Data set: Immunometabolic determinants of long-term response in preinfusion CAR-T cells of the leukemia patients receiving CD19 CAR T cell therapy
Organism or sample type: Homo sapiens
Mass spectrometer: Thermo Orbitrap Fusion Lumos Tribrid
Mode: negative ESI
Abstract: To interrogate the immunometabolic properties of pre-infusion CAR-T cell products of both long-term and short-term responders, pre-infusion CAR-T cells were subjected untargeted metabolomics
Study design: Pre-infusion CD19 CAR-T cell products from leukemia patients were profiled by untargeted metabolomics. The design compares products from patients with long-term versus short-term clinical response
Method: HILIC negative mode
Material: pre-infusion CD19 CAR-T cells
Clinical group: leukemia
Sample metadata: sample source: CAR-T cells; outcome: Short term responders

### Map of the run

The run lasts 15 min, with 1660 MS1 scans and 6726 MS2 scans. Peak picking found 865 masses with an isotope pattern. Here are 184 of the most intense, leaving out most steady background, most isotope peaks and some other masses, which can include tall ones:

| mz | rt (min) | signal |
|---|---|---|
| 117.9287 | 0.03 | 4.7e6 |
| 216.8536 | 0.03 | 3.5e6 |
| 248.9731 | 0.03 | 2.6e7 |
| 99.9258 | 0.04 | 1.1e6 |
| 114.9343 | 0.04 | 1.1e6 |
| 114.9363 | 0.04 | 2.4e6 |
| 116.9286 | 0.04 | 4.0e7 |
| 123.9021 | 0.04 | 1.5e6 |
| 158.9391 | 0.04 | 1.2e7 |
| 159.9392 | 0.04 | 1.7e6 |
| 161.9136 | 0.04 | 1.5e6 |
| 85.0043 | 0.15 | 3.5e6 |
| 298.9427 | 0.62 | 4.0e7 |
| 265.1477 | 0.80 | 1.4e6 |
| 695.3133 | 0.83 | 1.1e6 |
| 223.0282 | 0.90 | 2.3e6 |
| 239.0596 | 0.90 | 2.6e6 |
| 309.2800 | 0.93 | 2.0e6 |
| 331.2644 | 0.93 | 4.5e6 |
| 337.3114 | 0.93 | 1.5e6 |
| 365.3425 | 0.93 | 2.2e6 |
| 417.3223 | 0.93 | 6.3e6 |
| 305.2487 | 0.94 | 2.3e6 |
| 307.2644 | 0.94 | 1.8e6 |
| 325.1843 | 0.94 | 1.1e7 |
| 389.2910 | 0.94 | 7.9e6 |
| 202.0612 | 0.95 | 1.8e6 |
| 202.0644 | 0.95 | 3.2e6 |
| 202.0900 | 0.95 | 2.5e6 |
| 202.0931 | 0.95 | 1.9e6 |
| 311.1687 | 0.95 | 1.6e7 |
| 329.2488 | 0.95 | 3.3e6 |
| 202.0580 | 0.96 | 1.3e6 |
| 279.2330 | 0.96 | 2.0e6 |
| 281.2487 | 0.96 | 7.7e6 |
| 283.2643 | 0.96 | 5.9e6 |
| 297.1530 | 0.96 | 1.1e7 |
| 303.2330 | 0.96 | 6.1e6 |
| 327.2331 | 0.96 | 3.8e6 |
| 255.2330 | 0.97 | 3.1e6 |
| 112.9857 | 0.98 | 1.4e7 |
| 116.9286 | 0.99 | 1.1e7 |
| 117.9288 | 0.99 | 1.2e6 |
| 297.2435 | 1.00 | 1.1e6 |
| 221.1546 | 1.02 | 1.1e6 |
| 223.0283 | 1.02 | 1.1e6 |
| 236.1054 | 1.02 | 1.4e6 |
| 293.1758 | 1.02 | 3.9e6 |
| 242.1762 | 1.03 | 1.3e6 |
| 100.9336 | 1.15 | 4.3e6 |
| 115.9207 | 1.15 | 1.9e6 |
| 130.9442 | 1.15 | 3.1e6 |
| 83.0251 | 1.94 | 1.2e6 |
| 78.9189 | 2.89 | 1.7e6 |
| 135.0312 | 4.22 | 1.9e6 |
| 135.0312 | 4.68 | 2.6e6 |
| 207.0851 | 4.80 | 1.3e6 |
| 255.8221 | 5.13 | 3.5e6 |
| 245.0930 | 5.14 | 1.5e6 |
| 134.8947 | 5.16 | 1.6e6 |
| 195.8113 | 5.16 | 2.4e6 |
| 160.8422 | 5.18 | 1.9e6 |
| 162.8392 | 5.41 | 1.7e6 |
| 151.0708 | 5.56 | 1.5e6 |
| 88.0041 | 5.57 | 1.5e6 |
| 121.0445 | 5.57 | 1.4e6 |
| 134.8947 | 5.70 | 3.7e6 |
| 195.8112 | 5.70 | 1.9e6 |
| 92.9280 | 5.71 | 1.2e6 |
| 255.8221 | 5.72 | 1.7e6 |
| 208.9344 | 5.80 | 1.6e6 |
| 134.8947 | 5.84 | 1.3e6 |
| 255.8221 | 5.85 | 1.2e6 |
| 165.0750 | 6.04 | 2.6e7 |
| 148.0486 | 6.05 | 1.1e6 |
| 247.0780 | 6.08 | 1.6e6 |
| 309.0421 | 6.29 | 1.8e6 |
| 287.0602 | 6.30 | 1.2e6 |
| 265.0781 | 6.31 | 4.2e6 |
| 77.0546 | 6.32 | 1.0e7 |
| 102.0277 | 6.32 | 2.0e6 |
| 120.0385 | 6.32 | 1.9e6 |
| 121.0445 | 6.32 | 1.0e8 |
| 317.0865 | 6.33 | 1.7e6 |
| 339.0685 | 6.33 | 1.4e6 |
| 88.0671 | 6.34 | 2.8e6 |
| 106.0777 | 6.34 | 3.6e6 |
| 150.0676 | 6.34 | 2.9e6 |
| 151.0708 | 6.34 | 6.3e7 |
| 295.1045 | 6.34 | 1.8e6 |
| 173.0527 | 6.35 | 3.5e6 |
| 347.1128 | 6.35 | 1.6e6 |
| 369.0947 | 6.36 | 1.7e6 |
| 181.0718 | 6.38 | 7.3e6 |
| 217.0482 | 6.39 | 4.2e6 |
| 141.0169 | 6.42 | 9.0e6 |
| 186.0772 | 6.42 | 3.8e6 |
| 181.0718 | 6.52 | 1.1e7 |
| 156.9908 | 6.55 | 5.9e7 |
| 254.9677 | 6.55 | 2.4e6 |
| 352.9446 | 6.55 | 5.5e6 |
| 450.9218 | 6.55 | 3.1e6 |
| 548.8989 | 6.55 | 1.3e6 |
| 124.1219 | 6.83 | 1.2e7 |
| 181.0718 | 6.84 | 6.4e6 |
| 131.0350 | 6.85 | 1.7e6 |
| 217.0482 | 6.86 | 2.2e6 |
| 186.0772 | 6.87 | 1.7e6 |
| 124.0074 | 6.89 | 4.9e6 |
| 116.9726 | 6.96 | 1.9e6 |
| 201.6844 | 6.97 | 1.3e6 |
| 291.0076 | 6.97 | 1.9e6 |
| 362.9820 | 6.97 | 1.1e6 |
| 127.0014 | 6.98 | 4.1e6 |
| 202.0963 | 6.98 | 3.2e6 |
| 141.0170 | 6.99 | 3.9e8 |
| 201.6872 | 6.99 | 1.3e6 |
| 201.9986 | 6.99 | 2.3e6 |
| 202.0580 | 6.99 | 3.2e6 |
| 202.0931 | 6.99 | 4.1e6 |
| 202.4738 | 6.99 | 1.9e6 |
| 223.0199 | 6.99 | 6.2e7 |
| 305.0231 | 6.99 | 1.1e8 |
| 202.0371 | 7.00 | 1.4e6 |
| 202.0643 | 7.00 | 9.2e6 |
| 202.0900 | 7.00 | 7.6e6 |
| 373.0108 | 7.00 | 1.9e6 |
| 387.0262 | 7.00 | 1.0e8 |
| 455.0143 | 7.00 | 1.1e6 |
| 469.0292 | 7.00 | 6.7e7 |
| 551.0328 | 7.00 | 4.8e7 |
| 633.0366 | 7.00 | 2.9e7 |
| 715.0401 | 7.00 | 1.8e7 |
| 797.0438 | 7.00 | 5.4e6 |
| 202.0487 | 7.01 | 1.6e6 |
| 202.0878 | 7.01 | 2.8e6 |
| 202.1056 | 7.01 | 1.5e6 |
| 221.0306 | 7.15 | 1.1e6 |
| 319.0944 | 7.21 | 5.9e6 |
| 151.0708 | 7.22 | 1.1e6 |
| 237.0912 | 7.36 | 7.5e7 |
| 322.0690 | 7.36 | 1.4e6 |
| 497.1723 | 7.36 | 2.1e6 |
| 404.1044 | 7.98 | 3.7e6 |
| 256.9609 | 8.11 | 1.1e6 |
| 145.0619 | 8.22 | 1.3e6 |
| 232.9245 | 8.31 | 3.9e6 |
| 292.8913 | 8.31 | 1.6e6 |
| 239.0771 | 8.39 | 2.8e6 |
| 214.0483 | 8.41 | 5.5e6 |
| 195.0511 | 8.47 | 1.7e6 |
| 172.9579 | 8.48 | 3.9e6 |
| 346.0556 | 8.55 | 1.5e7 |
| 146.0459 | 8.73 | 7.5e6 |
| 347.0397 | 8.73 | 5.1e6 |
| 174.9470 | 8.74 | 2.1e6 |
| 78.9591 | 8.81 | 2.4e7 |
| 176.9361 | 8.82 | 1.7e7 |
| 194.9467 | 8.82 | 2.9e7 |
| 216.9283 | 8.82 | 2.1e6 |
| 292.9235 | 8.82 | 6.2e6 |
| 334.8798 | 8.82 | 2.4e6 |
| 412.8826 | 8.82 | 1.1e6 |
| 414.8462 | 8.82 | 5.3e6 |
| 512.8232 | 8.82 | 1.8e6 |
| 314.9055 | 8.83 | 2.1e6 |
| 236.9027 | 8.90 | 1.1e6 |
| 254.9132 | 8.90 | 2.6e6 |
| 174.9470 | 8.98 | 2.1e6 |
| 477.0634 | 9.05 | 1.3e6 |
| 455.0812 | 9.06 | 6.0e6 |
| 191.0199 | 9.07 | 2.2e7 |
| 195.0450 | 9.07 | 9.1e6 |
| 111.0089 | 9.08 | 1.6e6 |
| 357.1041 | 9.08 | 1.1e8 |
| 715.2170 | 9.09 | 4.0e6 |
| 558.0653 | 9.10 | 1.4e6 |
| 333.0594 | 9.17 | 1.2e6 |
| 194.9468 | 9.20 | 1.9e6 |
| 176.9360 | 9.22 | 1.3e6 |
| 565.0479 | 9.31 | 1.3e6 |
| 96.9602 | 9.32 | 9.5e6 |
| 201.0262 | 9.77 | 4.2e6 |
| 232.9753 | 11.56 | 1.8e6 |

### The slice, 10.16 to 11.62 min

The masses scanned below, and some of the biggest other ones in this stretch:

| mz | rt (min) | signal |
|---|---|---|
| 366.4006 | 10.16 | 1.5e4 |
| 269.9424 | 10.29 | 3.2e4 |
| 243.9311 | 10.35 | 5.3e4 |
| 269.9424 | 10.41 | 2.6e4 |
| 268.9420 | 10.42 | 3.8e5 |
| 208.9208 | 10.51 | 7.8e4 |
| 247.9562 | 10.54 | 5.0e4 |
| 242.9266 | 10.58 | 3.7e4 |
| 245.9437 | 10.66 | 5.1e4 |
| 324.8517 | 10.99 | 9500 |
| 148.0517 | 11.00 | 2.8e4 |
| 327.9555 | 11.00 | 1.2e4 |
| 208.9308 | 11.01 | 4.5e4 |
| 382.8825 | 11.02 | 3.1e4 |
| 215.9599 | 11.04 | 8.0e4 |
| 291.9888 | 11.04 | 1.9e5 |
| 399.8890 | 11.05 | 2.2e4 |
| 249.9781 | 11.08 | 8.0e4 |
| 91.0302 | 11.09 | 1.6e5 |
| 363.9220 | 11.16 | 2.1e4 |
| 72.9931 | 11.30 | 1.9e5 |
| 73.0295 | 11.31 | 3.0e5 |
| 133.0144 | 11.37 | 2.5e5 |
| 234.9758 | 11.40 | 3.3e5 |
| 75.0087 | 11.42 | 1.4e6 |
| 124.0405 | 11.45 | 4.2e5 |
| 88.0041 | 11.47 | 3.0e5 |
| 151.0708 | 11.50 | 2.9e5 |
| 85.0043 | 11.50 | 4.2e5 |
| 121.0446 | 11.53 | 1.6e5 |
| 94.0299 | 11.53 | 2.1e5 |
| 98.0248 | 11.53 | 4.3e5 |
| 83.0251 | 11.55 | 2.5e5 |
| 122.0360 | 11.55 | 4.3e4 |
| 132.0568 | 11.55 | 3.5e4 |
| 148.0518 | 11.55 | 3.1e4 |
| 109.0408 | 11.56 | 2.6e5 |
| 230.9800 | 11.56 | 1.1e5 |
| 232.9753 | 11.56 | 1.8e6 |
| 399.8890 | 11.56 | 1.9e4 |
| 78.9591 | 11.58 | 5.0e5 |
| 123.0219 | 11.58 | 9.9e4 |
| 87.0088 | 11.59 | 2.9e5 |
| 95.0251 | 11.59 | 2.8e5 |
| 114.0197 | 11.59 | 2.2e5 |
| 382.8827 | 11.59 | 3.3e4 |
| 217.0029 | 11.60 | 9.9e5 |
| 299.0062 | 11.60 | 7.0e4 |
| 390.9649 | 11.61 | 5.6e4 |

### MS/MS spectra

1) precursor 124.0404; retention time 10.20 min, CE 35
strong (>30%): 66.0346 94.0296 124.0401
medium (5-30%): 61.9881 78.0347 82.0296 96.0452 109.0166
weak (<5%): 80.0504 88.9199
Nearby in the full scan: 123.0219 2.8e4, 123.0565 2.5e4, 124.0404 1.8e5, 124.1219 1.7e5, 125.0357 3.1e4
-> The ion is C6H6NO2-. Class: Organooxygen compounds.
Peak formulas, by exact mass: 66.0346 C4H4N- (loss of C2H2O2) | 78.0347 C5H4N- (loss of CH2O2) | 82.0296 C4H4NO- (loss of C2H2O) | 94.0296 C5H4NO- (loss of CH2O) | 96.0452 C5H6NO- (loss of CO) | 124.0401 C6H6NO2- precursor

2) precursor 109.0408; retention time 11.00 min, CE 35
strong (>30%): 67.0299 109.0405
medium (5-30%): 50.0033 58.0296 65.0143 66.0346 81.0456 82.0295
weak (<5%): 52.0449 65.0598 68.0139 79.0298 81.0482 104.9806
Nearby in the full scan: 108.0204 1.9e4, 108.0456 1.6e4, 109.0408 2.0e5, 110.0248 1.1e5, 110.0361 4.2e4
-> Ion C5H5N2O-, likely [M-H]- of C5H6N2O; structure open.
Structure candidates for C5H6N2O [M-H]-, most likely first: N-[(Z)-2-cyanoethenyl]acetamide, CC(=O)NC=CC#N (34%) | N-(1-cyanoethenyl)acetamide, C=C(C#N)NC(C)=O (12%) | 1-Acetylimidazole, CC(=O)n1ccnc1 (4%) | none of these (50%)
Peak formulas, by exact mass: 50.0033 C3N- (loss of C2H5NO) | 65.0143 C3HN2- (loss of C2H4O) | 66.0346 C4H4N- (loss of HNCO) | 67.0299 C3H3N2- (loss of C2H2O) | 68.0139 C3H2NO- (loss of C2H3N) | 79.0298 C4H3N2- (loss of CH2O) | 81.0456 C4H5N2- (loss of CO) | 82.0295 C4H4NO- (loss of HCN) | 109.0405 C5H5N2O- precursor

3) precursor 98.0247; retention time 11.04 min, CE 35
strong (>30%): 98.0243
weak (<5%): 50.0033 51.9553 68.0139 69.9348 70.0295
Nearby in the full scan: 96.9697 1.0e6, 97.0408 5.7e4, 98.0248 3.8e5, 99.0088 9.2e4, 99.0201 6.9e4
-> The ion is C4H4NO2-.
Peak formulas, by exact mass: 50.0033 C3N- (loss of CH4O2) | 68.0139 C3H2NO- (loss of CH2O) | 70.0295 C3H4NO- (loss of CO) | 98.0243 C4H4NO2- precursor

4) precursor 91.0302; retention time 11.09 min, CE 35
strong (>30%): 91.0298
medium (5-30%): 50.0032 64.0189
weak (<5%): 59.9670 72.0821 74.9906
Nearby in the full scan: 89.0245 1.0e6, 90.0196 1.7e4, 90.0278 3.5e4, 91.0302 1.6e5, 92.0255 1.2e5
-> Ion C5H3N2-, likely [M-H]- of C5H4N2; structure open.
Structure candidates for C5H4N2 [M-H]-, most likely first: Pyrrole-2-carbonitrile, N#Cc1ccc[nH]1 (34%) | 1H-pyrrole-3-carbonitrile, N#Cc1cc[nH]c1 (6%) | pent-2-enedinitrile, N#CC=CCC#N (3%) | none of these (57%)
Peak formulas, by exact mass: 50.0032 C3N- (loss of C2H3N) | 64.0189 C4H2N- (loss of HCN) | 91.0298 C5H3N2- precursor

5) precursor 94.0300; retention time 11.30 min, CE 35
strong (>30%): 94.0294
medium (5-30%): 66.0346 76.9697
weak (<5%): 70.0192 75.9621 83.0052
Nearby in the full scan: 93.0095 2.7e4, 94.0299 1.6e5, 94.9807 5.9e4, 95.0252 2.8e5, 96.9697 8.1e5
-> Ion C5H4NO-, likely [M-H]- of C5H5NO; structure open.
Peak formulas, by exact mass: 66.0346 C4H4N- (loss of CO) | 94.0294 C5H4NO- precursor

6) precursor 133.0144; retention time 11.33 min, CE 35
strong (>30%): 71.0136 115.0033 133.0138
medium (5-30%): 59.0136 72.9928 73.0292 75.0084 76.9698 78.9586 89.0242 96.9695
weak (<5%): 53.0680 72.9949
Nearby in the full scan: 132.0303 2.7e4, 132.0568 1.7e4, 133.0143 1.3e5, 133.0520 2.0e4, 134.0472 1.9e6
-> The ion is C4H5O5-.
Peak formulas, by exact mass: 59.0136 C2H3O2- (loss of C2H2O3) | 71.0136 C3H3O2- (loss of CH2O3) | 72.9928 C2HO3- (loss of C2H4O2) | 75.0084 C2H3O3- (loss of C2H2O2) | 89.0242 C3H5O3- (loss of CO2) | 115.0033 C4H3O4- (loss of H2O) | 133.0138 C4H5O5- precursor

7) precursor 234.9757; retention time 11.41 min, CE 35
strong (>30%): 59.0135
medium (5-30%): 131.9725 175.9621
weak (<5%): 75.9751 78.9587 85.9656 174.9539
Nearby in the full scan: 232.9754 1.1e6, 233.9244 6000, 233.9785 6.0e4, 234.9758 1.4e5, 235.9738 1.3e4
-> Candidate ion formulas, none certain: C6H4ClN2O6-, score 0.27. Small ions: 59.0135 C2H3O2-.

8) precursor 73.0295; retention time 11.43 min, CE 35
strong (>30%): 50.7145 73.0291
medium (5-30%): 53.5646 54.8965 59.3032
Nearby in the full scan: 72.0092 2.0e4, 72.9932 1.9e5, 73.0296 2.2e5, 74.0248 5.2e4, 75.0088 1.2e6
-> The ion is C3H5O2-. Possibly formed in the source.

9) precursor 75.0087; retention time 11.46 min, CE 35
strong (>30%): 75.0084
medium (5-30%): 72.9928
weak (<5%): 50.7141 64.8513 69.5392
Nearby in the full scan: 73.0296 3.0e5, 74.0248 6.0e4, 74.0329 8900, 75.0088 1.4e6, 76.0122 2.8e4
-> The ion is C2H3O3-. This scan alone may not settle the call.

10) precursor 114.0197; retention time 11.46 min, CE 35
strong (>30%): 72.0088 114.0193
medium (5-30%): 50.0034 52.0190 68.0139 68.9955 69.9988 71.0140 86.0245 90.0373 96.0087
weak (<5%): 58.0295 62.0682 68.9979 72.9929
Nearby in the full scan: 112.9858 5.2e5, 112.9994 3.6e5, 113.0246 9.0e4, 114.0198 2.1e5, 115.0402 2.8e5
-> The ion is C4H4NO3-.
Peak formulas, by exact mass: 50.0034 C3N- (loss of CH2O2 + H2O) | 52.0190 C3H2N- (loss of CH2O3) | 58.0295 C2H4NO- (loss of C2O2) | 68.0139 C3H2NO- (loss of CH2O2) | 68.9979 C3HO2- (loss of CH3NO) | 71.0140 C3H3O2- (loss of HNCO) | 72.0088 C2H2NO2- (loss of C2H2O) | 72.9929 C2HO3- (loss of C2H3N) | 86.0245 C3H4NO2- (loss of CO) | 96.0087 C4H2NO2- (loss of H2O) | 114.0193 C4H4NO3- precursor

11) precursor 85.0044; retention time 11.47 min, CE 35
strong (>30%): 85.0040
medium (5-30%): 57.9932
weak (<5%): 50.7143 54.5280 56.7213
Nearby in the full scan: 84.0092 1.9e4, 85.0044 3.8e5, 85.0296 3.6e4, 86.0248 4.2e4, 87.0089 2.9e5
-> The ion is C2HN2O2-. This scan alone may not settle the call.

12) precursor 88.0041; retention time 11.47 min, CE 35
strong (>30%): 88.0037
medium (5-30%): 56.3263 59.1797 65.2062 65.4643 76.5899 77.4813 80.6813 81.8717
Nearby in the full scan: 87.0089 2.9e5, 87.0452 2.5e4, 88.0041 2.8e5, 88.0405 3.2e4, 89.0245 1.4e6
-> The ion is C2H2NO3-. This scan alone may not settle the call.

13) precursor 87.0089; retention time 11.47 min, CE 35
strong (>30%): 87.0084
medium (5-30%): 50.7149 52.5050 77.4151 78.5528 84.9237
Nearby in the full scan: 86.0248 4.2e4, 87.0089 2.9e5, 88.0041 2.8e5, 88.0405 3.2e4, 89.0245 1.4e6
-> The ion is C3H3O3-. This scan alone may not settle the call.

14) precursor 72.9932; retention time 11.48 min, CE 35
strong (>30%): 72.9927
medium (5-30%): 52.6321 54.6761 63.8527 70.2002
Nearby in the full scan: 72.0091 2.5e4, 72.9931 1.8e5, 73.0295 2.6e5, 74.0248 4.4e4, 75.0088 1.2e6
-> The ion is C2HO3-. Possibly formed in the source. The spectrum may be mixed.

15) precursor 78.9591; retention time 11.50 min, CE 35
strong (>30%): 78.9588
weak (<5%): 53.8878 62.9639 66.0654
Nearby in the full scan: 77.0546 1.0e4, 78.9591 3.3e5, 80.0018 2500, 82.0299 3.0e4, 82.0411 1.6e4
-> Best ion formula, uncertain: CClO2-. This scan alone may not settle the call.

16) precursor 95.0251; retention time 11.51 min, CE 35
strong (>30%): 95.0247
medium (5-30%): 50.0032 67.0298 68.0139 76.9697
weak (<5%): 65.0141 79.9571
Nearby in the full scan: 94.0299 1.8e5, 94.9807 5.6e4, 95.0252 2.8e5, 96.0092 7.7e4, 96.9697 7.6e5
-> Ion C4H3N2O-, likely [M-H]- of C4H4N2O; structure open.
Structure candidates for C4H4N2O [M-H]-, most likely first: Pyrimidone, Oc1ncccn1 (33%) | 1H-imidazole-5-carbaldehyde, O=Cc1cnc[nH]1 (6%) | 2-Hydroxypyrazine, O=c1cncc[nH]1 (5%) | 1H-pyrimidin-6-one, O=c1ccnc[nH]1 (5%) | none of these (51%)
Peak formulas, by exact mass: 50.0032 C3N- (loss of CH3NO) | 65.0141 C3HN2- (loss of CH2O) | 67.0298 C3H3N2- (loss of CO) | 68.0139 C3H2NO- (loss of HCN) | 95.0247 C4H3N2O- precursor

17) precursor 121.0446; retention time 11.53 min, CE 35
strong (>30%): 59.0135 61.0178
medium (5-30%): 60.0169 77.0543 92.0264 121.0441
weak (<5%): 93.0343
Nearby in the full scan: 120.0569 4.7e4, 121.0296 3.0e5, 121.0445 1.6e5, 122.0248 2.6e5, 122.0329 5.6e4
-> Not annotated. The spectrum may be mixed.

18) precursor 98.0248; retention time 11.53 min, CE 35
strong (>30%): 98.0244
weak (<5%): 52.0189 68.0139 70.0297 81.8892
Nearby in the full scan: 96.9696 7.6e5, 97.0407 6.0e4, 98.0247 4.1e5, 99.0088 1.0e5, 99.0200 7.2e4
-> The ion is C4H4NO2-.
Peak formulas, by exact mass: 52.0189 C3H2N- (loss of CH2O2) | 68.0139 C3H2NO- (loss of CH2O) | 70.0297 C3H4NO- (loss of CO) | 98.0244 C4H4NO2- precursor

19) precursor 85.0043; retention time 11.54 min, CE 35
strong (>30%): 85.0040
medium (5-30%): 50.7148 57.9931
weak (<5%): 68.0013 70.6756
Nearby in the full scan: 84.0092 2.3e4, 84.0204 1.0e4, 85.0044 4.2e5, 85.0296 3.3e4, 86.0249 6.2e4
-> Ion C2HN2O2-, likely [M-H]- of C2H2N2O2; structure open.
Structure candidates for C2H2N2O2 [M-H]-, most likely first: 1-cyano-N-hydroxyformamide, N#CC(=O)NO (31%) | Furoxan, [O-][n+]1ccno1 (7%) | none of these (62%)
Peak formulas, by exact mass: 57.9931 CNO2- (loss of HCN) | 68.0013 C2N2O-• | 85.0040 C2HN2O2- precursor

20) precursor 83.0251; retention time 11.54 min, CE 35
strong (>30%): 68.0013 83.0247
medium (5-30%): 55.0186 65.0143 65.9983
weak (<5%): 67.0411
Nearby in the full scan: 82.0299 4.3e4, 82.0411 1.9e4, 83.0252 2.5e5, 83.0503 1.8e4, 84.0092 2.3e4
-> The ion is C3H3N2O-. This scan alone may not settle the call.
Peak formulas, by exact mass: 65.0143 C3HN2- (loss of H2O) | 65.9983 C3NO- (loss of NH3) | 68.0013 C2N2O-• | 83.0247 C3H3N2O- precursor

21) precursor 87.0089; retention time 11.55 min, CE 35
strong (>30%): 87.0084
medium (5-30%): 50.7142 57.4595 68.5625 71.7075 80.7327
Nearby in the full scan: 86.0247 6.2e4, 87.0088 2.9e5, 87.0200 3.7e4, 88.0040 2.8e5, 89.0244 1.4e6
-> The ion is C3H3O3-. This scan alone may not settle the call.

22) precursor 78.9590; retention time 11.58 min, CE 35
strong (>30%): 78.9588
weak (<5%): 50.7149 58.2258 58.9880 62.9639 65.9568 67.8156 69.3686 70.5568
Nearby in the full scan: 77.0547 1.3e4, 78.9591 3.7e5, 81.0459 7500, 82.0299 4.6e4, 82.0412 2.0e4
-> Best ion formula, uncertain: CClO2-. This scan alone may not settle the call.

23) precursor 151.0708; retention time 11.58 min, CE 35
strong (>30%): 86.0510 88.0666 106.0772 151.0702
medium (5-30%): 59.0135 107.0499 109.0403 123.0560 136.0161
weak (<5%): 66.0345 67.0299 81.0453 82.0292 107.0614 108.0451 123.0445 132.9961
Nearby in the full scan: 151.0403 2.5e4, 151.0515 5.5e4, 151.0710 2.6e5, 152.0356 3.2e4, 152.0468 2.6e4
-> Small ions: 59.0135 C2H3O2-.

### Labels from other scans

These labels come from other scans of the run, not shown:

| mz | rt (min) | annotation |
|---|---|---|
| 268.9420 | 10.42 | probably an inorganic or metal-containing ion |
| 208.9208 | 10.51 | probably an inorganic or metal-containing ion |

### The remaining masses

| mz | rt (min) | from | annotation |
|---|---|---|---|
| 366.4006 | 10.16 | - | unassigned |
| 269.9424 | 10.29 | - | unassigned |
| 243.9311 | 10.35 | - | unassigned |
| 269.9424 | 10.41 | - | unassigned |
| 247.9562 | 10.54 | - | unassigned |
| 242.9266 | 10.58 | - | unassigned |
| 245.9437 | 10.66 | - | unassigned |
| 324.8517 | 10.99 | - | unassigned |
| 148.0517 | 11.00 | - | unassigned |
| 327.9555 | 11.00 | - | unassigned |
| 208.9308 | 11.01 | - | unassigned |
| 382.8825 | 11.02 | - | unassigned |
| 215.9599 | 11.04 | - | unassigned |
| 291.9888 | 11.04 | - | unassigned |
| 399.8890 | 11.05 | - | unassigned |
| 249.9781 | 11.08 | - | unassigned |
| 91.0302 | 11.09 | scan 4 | probably C5H4N2 [M-H]- |
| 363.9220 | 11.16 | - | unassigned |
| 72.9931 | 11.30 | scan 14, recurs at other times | probably C2HO3- (the spectrum may be mixed) (perhaps background, or a peak's tail) |
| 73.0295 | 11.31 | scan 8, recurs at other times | probably C3H5O2- (perhaps background, or a peak's tail) |
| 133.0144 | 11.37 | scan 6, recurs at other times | C4H5O5- (perhaps background, or a peak's tail) |
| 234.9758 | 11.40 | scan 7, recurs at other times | unassigned (perhaps background, or a peak's tail) |
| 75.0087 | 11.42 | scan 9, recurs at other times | probably C2H3O3- (perhaps background, or a peak's tail) |
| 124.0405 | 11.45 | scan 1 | C6H6NO2- |
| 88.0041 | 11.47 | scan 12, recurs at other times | probably C2H2NO3- (perhaps background, or a peak's tail) |
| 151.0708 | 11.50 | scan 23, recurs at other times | unassigned (perhaps background, or a peak's tail) |
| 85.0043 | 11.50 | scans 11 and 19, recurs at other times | probably C2H2N2O2 [M-H]- (perhaps background, or a peak's tail) |
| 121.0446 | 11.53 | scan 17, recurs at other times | unassigned (perhaps background, or a peak's tail) |
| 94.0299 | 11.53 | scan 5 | probably C5H5NO [M-H]- |
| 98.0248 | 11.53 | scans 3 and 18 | C4H4NO2- |
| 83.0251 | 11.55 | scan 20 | probably C3H3N2O- |
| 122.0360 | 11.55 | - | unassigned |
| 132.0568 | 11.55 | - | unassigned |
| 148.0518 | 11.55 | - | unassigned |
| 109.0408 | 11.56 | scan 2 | probably C5H6N2O [M-H]- |
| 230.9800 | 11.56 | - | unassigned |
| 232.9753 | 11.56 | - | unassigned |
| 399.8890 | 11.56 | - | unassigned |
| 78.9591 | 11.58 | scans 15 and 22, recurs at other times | tentatively CClO2- (perhaps background, or a peak's tail) |
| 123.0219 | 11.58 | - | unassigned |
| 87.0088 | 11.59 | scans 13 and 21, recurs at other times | probably C3H3O3- (perhaps background, or a peak's tail) |
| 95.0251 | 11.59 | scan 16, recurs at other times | probably C4H4N2O [M-H]- (perhaps background, or a peak's tail) |
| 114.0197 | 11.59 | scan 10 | C4H4NO3- |
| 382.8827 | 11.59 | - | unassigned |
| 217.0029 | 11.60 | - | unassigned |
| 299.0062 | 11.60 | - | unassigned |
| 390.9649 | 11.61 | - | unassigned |